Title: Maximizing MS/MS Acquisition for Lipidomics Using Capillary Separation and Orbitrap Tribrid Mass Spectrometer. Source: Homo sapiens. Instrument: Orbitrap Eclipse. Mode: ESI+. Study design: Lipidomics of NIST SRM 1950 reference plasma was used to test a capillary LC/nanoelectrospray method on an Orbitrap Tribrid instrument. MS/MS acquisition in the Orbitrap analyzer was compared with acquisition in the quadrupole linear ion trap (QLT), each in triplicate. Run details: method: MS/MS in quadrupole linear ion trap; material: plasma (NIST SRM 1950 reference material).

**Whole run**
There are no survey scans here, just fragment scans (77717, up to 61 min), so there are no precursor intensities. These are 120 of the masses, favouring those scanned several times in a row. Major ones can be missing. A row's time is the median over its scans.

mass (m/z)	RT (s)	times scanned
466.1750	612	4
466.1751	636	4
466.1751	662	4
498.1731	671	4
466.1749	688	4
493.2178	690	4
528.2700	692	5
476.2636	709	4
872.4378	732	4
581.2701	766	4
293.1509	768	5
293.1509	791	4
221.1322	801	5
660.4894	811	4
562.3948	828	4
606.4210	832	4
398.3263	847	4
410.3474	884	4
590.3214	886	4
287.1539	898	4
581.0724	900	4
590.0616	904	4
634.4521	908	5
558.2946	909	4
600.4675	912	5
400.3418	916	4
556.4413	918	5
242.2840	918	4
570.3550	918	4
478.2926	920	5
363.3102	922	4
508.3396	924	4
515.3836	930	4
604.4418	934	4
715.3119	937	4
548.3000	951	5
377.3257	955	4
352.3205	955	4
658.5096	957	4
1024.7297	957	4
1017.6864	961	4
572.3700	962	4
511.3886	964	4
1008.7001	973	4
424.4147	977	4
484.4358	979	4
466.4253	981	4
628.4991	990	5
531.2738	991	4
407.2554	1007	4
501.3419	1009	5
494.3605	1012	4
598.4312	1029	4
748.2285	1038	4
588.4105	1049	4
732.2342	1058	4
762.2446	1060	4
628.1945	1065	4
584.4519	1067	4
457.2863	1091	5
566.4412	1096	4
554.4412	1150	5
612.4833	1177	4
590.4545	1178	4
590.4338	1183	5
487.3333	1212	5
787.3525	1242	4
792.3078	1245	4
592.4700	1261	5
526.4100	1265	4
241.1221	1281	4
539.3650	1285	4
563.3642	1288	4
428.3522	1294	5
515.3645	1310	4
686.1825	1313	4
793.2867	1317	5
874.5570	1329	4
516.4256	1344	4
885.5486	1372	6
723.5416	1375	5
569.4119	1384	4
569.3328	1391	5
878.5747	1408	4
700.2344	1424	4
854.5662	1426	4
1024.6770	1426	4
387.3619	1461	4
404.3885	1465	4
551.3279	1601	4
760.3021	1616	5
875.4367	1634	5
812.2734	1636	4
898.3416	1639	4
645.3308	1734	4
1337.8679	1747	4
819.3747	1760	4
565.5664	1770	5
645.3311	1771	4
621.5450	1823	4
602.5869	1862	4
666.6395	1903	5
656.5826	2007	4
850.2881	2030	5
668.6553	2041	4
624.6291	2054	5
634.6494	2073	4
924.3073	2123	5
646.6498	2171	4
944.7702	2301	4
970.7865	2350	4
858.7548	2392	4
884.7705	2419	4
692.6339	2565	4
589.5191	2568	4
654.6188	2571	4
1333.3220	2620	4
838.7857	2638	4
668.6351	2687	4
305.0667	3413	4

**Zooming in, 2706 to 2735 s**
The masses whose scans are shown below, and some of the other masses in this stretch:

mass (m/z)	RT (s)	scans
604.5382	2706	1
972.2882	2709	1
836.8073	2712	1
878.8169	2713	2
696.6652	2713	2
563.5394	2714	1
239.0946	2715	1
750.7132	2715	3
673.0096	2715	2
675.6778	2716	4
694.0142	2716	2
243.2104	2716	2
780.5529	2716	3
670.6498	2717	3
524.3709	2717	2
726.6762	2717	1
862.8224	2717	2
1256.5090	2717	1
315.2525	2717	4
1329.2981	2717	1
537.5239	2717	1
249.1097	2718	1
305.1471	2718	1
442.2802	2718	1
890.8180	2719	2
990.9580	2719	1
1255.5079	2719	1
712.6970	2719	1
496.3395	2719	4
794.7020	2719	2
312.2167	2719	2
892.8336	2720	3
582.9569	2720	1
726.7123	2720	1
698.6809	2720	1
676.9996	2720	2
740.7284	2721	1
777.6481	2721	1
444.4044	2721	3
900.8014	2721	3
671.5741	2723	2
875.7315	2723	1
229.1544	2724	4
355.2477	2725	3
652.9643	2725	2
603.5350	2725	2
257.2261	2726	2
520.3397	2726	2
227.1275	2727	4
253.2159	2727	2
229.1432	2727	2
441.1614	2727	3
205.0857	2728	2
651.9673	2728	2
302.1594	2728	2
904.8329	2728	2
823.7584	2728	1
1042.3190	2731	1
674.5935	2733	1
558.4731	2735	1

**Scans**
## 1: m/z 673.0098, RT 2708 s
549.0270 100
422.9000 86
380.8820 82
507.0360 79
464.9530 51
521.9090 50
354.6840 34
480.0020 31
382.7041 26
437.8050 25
Reads as inorganic or metal-containing ion. Estimated probability 0.65.

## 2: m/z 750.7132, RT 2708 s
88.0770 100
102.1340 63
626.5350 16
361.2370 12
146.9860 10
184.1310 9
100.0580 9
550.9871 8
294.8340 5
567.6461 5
Tentative composition C51H92NO2+. This scan alone may not settle the call.

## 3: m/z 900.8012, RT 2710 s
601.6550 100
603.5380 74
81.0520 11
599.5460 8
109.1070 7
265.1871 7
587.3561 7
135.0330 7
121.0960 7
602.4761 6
Tentative composition C57H106NO6+.

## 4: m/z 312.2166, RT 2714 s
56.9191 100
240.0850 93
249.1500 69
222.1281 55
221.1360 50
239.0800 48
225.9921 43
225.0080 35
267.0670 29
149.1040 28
Tentative composition C17H30NO4+. Some main peaks are unassigned, so the spectrum may be mixed.

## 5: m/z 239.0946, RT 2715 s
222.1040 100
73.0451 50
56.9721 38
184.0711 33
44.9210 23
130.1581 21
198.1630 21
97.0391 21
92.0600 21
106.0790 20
Not annotated.

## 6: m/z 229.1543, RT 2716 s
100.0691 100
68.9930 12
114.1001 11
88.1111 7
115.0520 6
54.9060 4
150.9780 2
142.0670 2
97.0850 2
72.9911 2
Tentative composition C11H21N2O3+. This scan alone may not settle the call. Some main peaks are unassigned, so the spectrum may be mixed.

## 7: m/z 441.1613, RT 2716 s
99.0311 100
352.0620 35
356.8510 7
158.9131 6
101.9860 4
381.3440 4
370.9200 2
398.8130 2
Tentative formulas, best first: C21H30ClN2O4S+, score 0.10.

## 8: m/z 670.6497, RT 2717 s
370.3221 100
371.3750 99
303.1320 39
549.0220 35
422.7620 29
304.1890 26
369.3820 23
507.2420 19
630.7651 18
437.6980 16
Tentative composition C45H84NO2+. Some main peaks are unassigned, so the spectrum may be mixed.

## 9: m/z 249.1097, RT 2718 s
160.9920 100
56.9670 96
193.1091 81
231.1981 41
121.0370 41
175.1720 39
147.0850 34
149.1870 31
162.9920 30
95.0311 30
The ion is C12H18NaO4+. Another ion of the same compound would help confirm this. Some main peaks are unassigned, so the spectrum may be mixed.

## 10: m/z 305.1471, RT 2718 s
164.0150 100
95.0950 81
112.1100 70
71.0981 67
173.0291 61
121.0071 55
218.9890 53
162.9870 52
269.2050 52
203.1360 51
Tentative composition C14H22N2NaO4+. Another ion of the same compound would help confirm this. Some main peaks are unassigned, so the spectrum may be mixed.

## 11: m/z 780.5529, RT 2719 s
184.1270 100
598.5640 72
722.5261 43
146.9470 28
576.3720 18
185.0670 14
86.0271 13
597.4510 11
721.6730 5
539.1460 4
Tentative composition C44H79NO8P+.

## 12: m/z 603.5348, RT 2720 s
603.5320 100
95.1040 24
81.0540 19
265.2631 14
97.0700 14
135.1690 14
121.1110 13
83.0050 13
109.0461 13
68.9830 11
Tentative composition C39H71O4+. This scan alone may not settle the call.

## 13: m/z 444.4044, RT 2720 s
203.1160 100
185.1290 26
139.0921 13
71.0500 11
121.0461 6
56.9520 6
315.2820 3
The ion is C26H54NO4+. This scan alone may not settle the call.

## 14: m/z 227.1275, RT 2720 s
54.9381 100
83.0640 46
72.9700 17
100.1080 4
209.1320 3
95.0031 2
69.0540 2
Tentative composition C12H19O4+. This scan alone may not settle the call. Some main peaks are unassigned, so the spectrum may be mixed.

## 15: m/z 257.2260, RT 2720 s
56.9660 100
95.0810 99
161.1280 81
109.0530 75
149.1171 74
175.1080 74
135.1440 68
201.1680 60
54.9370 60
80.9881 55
Unknown.

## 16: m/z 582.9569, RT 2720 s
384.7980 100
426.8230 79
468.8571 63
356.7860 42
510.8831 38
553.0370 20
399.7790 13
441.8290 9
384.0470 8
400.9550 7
Reads as inorganic or metal-containing ion. Estimated probability 0.65.

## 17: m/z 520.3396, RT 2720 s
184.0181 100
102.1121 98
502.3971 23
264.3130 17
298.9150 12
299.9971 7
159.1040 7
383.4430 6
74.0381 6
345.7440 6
Tentative composition C26H51NO7P+. This scan alone may not settle the call. Some main peaks are unassigned, so the spectrum may be mixed.

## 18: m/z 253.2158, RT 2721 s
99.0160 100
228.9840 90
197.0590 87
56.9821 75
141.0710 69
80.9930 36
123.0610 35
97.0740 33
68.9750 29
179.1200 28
No annotation.

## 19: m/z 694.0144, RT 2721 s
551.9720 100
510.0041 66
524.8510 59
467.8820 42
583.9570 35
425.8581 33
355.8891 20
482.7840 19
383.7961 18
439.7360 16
Reads as inorganic or metal-containing ion. Estimated probability 0.65.

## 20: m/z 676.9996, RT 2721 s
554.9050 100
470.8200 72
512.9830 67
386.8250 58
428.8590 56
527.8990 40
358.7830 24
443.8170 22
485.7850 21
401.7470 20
Reads as inorganic or metal-containing ion. Estimated probability 0.65.

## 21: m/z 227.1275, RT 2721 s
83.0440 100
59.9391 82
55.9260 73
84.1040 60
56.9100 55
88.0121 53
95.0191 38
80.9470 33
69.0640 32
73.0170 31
Tentative composition C12H19O4+. This scan alone may not settle the call. Some main peaks are unassigned, so the spectrum may be mixed.

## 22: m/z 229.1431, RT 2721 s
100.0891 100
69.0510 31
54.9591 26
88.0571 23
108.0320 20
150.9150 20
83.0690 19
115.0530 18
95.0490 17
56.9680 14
Not annotated.

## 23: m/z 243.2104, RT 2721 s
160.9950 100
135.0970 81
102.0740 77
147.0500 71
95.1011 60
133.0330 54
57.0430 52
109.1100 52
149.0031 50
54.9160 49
Unassigned.

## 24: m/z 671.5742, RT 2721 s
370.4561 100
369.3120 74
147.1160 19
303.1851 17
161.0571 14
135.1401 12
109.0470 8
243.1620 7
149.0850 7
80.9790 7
Tentative composition C45H76NaO2+. Another ion of the same compound would help confirm this.

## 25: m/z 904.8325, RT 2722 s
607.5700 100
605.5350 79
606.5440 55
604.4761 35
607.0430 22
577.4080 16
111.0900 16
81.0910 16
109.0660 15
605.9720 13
Tentative composition C57H110NO6+.

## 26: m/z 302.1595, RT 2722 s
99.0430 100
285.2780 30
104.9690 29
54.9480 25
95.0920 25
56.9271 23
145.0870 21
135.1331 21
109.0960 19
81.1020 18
The ion is C14H24NO6+. This scan alone may not settle the call. Some main peaks are unassigned, so the spectrum may be mixed.

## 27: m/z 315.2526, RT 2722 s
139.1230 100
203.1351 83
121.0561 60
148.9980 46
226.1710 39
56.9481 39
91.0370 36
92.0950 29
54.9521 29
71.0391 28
The ion is C18H35O4+. This scan alone may not settle the call. Some main peaks are unassigned, so the spectrum may be mixed.

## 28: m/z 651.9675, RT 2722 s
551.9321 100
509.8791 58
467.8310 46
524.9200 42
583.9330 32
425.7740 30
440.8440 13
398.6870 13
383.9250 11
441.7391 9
Reads as inorganic or metal-containing ion. Estimated probability 0.65.

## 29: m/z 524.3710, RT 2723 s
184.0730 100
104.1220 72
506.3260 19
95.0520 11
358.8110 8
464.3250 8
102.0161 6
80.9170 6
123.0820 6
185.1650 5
The ion is C26H55NO7P+.

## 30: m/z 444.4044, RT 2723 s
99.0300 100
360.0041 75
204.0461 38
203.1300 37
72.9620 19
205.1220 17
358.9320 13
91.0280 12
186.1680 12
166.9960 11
Tentative composition C26H54NO4+.

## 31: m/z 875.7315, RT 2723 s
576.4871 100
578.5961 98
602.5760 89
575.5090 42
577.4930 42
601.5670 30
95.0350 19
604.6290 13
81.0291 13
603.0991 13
Tentative composition C52H100NaO8+. Another ion of the same compound would help confirm this.

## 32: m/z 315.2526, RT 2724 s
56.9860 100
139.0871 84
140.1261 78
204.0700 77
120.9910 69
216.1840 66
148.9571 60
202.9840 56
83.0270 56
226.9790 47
The ion is C18H35O4+. This scan alone may not settle the call. Some main peaks are unassigned, so the spectrum may be mixed.

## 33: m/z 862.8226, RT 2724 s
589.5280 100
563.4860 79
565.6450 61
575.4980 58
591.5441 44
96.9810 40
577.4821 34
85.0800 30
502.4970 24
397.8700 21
Tentative composition C55H108NO5+. This scan alone may not settle the call. Some main peaks are unassigned, so the spectrum may be mixed.

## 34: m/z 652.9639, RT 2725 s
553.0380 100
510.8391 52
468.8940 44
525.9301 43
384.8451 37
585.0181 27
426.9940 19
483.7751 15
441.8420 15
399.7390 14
Reads as inorganic or metal-containing ion. Estimated probability 0.65.

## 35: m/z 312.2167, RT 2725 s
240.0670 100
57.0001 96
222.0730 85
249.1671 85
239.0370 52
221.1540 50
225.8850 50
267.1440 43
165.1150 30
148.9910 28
Tentative composition C17H30NO4+. Some main peaks are unassigned, so the spectrum may be mixed.

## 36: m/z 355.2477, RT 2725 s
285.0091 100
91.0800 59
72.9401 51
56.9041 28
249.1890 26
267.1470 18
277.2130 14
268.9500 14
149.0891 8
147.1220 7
Reads as siloxane background ion. This scan alone may not settle the call. Estimated probability 0.93.

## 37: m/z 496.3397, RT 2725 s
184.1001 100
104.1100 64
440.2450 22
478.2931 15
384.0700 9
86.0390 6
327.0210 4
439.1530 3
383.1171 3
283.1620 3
Tentative composition C24H51NO7P+.

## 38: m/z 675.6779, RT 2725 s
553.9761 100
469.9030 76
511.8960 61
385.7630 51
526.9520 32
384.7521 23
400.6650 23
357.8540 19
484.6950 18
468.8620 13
Reads as inorganic or metal-containing ion. Estimated probability 0.65.

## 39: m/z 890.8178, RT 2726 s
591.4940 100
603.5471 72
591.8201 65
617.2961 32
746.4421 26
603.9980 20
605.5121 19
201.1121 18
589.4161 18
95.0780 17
Tentative composition C56H108NO6+.

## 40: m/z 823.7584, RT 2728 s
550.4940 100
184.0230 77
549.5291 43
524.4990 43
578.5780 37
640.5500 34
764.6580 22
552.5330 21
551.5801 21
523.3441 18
Tentative composition C51H100NO6+. The selected precursor is its M+1 isotope peak.

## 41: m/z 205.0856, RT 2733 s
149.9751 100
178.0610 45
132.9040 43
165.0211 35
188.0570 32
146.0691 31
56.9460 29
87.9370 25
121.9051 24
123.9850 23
Unknown.

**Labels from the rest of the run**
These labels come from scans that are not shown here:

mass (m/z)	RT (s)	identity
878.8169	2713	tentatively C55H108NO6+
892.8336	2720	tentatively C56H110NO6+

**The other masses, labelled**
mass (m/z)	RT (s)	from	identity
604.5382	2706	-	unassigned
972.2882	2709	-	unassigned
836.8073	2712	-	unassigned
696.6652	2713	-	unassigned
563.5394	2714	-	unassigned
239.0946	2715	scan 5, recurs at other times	unassigned (perhaps background, or a peak's tail)
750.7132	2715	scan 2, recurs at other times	tentatively C51H92NO2+ (perhaps background, or a peak's tail)
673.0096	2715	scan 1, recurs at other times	probably an inorganic or metal-containing ion (perhaps background, or a peak's tail)
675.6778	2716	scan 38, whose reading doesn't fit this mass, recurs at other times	unassigned (perhaps background, or a peak's tail)
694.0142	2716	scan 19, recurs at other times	probably an inorganic or metal-containing ion (perhaps background, or a peak's tail)
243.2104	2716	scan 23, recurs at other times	unassigned (perhaps background, or a peak's tail)
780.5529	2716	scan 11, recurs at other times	tentatively C44H79NO8P+ (perhaps background, or a peak's tail)
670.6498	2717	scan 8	tentatively C45H84NO2+ (the spectrum may be mixed)
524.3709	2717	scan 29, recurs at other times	probably C26H55NO7P+ (perhaps background, or a peak's tail)
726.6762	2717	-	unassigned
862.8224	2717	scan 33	tentatively C55H108NO5+ (the spectrum may be mixed)
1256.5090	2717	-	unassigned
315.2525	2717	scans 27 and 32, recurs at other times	probably C18H35O4+ (the spectrum may be mixed) (perhaps background, or a peak's tail)
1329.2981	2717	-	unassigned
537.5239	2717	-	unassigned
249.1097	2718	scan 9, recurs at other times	probably C12H18NaO4+ (the spectrum may be mixed) (perhaps background, or a peak's tail)
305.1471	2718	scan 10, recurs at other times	tentatively C14H22N2NaO4+ (the spectrum may be mixed) (perhaps background, or a peak's tail)
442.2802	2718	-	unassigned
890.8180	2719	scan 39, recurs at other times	tentatively C56H108NO6+ (perhaps background, or a peak's tail)
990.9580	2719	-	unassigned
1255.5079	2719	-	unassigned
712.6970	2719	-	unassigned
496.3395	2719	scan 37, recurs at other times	tentatively C24H51NO7P+ (perhaps background, or a peak's tail)
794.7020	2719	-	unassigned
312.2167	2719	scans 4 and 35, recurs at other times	tentatively C17H30NO4+ (the spectrum may be mixed) (perhaps background, or a peak's tail)
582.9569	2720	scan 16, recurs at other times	probably an inorganic or metal-containing ion (perhaps background, or a peak's tail)
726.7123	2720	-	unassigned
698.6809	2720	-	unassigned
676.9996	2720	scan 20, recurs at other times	probably an inorganic or metal-containing ion (perhaps background, or a peak's tail)
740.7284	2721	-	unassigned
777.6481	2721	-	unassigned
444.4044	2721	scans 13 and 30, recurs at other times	probably C26H54NO4+ (perhaps background, or a peak's tail)
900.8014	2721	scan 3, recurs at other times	tentatively C57H106NO6+ (perhaps background, or a peak's tail)
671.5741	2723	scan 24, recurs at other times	tentatively C45H76NaO2+ (perhaps background, or a peak's tail)
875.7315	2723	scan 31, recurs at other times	tentatively C52H100NaO8+ (perhaps background, or a peak's tail)
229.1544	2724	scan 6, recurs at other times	tentatively C11H21N2O3+ (the spectrum may be mixed) (perhaps background, or a peak's tail)
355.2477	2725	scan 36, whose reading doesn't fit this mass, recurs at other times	unassigned (perhaps background, or a peak's tail)
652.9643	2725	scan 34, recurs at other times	probably an inorganic or metal-containing ion (perhaps background, or a peak's tail)
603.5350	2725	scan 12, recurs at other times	tentatively C39H71O4+ (perhaps background, or a peak's tail)
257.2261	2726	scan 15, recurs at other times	unassigned (perhaps background, or a peak's tail)
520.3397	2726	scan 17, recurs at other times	tentatively C26H51NO7P+ (the spectrum may be mixed) (perhaps background, or a peak's tail)
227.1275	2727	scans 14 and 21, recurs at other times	tentatively C12H19O4+ (the spectrum may be mixed) (perhaps background, or a peak's tail)
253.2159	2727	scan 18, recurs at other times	unassigned (perhaps background, or a peak's tail)
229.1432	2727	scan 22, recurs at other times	unassigned (perhaps background, or a peak's tail)
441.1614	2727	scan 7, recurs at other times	unassigned (perhaps background, or a peak's tail)
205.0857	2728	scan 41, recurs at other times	unassigned (perhaps background, or a peak's tail)
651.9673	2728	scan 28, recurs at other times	probably an inorganic or metal-containing ion (perhaps background, or a peak's tail)
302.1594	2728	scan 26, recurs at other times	probably C14H24NO6+ (the spectrum may be mixed) (perhaps background, or a peak's tail)
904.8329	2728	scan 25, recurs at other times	tentatively C57H110NO6+ (perhaps background, or a peak's tail)
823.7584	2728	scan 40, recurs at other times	perhaps an isotope peak of C51H100NO6+ (perhaps background, or a peak's tail)
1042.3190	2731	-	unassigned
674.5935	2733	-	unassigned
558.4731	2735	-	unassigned